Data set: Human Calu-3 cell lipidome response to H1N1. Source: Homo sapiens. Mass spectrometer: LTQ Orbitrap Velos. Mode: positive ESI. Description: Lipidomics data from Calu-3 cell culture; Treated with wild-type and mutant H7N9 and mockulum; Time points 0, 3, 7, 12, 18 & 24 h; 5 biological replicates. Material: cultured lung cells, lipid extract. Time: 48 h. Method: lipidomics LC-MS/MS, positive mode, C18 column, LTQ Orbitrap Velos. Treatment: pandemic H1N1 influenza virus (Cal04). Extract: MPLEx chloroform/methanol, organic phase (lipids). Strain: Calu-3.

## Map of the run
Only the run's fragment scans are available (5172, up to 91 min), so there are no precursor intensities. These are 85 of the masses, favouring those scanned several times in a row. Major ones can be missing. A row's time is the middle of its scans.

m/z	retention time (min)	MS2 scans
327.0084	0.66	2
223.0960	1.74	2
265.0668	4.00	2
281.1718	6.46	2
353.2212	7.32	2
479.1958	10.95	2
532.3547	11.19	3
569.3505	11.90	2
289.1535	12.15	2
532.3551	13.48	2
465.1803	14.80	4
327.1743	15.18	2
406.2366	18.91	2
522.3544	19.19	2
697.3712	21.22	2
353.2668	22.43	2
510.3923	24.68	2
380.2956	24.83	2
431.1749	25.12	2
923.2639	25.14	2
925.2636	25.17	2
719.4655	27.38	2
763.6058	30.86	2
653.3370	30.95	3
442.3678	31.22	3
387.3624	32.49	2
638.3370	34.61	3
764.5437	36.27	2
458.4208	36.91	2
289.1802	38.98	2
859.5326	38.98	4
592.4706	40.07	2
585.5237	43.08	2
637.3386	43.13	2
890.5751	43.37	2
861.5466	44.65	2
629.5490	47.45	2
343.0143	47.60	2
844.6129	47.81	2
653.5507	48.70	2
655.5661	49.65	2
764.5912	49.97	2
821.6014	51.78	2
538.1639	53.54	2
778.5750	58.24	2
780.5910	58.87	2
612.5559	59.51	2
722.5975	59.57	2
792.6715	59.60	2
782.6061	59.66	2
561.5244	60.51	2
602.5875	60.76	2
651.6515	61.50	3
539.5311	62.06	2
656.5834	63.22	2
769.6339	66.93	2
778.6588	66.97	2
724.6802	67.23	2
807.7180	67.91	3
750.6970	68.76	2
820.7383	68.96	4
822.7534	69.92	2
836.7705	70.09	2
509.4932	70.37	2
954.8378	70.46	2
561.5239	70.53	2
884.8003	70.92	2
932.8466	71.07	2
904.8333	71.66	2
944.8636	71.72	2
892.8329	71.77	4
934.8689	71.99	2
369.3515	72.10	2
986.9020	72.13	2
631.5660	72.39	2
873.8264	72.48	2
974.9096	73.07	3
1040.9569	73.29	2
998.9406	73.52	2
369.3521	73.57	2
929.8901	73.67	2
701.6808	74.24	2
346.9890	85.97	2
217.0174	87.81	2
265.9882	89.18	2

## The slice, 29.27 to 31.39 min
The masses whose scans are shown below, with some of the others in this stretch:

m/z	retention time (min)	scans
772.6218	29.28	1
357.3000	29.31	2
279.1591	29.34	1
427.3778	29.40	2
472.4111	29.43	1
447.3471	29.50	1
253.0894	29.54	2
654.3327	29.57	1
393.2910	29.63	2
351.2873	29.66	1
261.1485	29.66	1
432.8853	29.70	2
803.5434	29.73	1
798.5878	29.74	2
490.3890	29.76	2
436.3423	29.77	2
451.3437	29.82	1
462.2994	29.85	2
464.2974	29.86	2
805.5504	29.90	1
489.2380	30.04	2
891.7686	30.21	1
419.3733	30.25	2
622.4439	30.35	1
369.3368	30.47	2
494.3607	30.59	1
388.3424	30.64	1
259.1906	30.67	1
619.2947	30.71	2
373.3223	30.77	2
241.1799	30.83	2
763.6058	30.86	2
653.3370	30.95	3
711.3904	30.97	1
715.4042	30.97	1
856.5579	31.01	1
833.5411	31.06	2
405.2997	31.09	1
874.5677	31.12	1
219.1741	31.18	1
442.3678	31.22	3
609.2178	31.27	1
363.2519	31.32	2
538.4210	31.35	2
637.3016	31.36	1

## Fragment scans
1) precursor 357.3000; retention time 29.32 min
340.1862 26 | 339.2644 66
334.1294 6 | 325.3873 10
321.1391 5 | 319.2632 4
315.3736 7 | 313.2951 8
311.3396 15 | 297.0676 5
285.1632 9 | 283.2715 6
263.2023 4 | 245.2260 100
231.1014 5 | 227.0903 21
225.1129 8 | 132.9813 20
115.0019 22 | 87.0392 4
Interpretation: Tentative composition C21H41O4+.

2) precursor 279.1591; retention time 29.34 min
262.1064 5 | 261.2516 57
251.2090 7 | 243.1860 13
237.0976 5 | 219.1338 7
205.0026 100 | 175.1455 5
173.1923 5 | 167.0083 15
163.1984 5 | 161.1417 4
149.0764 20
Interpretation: Composition C16H23O4+; not identified further. This scan alone may not settle the call. Much of the strong signal is not assigned to this ion.

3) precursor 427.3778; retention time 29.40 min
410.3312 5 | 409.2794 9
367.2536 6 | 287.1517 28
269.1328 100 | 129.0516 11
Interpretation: Composition C26H51O4+; not identified further. This scan alone may not settle the call. Much of the strong signal is not assigned to this ion.

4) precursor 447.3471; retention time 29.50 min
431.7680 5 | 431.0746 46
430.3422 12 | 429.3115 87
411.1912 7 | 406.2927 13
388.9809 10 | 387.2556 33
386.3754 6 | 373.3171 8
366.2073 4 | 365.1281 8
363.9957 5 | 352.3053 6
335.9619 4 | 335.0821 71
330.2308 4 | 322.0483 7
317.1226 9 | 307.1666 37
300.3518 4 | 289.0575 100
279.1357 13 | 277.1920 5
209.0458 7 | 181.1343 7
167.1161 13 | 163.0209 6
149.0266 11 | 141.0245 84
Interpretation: Tentative composition C28H47O4+. This scan alone may not settle the call. Much of the strong signal is not assigned to this ion.

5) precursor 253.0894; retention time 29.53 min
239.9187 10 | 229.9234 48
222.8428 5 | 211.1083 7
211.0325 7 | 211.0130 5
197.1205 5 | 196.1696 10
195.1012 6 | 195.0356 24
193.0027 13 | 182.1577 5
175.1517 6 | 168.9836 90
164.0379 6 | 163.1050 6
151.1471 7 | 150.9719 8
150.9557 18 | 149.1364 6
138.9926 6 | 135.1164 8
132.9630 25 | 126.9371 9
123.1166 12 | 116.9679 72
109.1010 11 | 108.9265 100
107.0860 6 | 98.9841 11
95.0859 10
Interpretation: By mass alone: 135.1164 C10H15+, 123.1166 C9H15+, 109.1010 C8H13+, 107.0860 C8H11+, 95.0859 C7H11+.

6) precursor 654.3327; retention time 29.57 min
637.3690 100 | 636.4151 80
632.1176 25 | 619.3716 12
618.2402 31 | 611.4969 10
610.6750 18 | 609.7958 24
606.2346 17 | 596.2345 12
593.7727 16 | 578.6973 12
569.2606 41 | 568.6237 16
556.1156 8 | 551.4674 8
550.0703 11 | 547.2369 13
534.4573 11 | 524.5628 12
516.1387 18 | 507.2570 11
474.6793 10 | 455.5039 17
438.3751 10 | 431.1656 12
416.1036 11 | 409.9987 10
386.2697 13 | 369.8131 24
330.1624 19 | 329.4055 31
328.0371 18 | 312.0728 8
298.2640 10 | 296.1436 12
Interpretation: Tentative composition C33H54NO8P2+. This ion alone may not settle the call.

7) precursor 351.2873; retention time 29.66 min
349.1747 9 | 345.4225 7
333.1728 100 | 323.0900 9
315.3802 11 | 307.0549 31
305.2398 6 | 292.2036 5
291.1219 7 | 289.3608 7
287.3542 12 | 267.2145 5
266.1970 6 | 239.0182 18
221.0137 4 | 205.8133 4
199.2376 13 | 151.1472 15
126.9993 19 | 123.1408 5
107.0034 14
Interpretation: Tentative composition C20H40NaO3+. This scan alone may not settle the call.

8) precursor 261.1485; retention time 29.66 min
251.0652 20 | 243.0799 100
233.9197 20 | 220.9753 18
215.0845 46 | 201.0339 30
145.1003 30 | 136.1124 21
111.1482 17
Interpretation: Tentative composition C16H21O3+. This ion alone may not settle the call.

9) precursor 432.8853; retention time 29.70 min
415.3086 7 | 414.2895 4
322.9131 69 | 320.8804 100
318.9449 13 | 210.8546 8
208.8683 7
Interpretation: Reads as inorganic or metal-containing ion.

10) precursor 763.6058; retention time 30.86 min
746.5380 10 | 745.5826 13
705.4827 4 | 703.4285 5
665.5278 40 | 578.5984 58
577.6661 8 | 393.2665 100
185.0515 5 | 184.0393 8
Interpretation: Tentative composition C44H84NaO8+. This ion alone may not settle the call.

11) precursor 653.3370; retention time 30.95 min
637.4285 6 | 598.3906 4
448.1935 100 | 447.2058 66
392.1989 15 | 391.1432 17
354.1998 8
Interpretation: Tentative composition C35H49N4O6S+.
Peak formulas, by exact mass:
- 448.1935 C27H30NO3S+
- 447.2058 C22H31N4O4S+
- 391.1432 C18H23N4O4S+
- 354.1998 C21H28N3S+
Ranked candidates for C35H48N4O6S [M+H]+:
- CCCN(CCC)S(=O)(=O)c1cc(C(=O)NC(Cc2ccccc2)C(O)CNC2(c3cccc(OC)c3)CCCCC2)[nH]c(=O)c1: 15%
- not listed: 85%

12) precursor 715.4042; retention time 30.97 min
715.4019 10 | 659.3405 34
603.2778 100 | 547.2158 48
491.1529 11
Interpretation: Ranked ion formulas (unconfirmed): C40H59O11+ 0.53; C33H64O14P+ 0.21; C38H60NaO11+ 0.09. If right, neutral C40H58O11, [M+H]+. If C40H59O11+: peaks explained: 659.3405 C36H51O11+, 603.2778 C32H43O11+, 547.2158 C28H35O11+, 491.1529 C24H27O11+. Losses from the precursor: C4H8 to 659.3405.

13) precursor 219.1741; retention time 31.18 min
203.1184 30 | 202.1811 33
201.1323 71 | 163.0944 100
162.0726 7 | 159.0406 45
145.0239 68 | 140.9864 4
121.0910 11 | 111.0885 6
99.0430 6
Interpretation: Tentative composition C15H23O+. This scan alone may not settle the call. Much of the strong signal is not assigned to this ion.

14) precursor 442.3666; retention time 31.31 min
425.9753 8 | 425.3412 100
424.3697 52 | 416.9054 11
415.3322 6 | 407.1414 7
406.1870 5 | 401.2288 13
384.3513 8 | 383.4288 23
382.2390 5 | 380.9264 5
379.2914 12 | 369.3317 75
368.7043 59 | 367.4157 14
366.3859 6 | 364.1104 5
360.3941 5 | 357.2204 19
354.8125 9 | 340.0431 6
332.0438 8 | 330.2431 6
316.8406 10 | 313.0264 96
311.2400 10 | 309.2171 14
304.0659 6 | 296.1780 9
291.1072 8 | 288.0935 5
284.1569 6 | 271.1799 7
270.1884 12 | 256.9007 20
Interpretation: Tentative composition C29H48NO2+. This scan alone may not settle the call. Much of the strong signal is not assigned to this ion.

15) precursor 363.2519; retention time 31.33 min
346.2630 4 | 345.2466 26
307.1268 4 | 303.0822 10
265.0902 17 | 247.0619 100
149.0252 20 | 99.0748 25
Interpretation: Composition C22H35O4+; not identified further. This scan alone may not settle the call. Much of the strong signal is not assigned to this ion.

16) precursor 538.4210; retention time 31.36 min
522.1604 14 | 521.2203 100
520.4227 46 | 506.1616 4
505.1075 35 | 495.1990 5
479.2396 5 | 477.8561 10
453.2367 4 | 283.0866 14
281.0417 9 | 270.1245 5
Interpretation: Composition C28H61NO6P+; not identified further. This scan alone may not settle the call. Much of the strong signal is not assigned to this ion.

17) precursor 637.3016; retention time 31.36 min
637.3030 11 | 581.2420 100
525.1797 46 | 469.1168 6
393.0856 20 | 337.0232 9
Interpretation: Tentatively CC(C)(C)c1ccc(OP2(=O)OCC3(CO2)COP(=O)(Oc2ccc(C(C)(C)C)cc2C(C)(C)C)OC3)c(C(C)(C)C)c1 (C33H50O8P2, [M+H]+). This scan alone may not settle the call.
Peak formulas, by exact mass:
- 637.3030 C33H51O8P2+ precursor
- 581.2420 C29H43O8P2+
- 525.1797 C25H35O8P2+
- 469.1168 C21H27O8P2+
- 393.0856 C15H23O8P2+
- 337.0232 C11H15O8P2+
Ranked candidates for C33H50O8P2 [M+H]+:
- CC(C)(C)c1ccc(OP2(=O)OCC3(CO2)COP(=O)(Oc2ccc(C(C)(C)C)cc2C(C)(C)C)OC3)c(C(C)(C)C)c1: 52%
- not listed: 48%

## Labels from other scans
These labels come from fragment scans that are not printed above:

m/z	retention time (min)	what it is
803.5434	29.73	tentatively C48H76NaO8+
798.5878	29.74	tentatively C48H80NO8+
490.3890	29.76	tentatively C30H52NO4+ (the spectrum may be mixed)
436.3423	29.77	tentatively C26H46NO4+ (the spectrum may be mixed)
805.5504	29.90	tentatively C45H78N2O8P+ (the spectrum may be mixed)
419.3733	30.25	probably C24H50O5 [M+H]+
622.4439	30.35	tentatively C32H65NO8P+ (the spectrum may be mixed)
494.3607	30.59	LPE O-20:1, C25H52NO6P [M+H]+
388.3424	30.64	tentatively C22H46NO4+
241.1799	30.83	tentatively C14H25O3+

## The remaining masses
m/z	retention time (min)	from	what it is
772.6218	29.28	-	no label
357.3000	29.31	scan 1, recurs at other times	tentatively C21H41O4+ (perhaps background, or a peak's tail)
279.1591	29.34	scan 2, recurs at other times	probably C16H23O4+ (the spectrum may be mixed) (perhaps background, or a peak's tail)
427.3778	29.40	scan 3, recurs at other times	probably C26H51O4+ (the spectrum may be mixed) (perhaps background, or a peak's tail)
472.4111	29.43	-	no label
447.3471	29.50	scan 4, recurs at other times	tentatively C28H47O4+ (the spectrum may be mixed) (perhaps background, or a peak's tail)
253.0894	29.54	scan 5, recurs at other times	no label (perhaps background, or a peak's tail)
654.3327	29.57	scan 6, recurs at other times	tentatively C33H54NO8P2+ (perhaps background, or a peak's tail)
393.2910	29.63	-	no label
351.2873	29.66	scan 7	tentatively C20H40NaO3+
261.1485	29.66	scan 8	tentatively C16H21O3+
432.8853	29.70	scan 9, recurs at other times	probably an inorganic or metal-containing ion (perhaps background, or a peak's tail)
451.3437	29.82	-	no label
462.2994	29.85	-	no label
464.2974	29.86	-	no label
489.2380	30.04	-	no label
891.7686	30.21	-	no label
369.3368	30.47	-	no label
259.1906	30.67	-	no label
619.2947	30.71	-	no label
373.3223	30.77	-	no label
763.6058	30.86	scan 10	tentatively C44H84NaO8+
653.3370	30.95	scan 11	tentatively C35H49N4O6S+
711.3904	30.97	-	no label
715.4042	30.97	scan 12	no label
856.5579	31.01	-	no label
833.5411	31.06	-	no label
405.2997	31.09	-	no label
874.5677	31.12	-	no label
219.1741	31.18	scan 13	tentatively C15H23O+ (the spectrum may be mixed)
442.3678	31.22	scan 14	tentatively C29H48NO2+ (the spectrum may be mixed)
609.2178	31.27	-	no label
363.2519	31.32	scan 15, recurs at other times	probably C22H35O4+ (the spectrum may be mixed) (perhaps background, or a peak's tail)
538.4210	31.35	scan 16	probably C28H61NO6P+ (the spectrum may be mixed)
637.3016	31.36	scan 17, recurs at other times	tentatively CC(C)(C)c1ccc(OP2(=O)OCC3(CO2)COP(=O)(Oc2ccc(C(C)(C)C)cc2C(C)(C)C)OC3)c(C(C)(C)C)c1, C33H50O8P2 [M+H]+, usually a lab contaminant (perhaps background, or a peak's tail)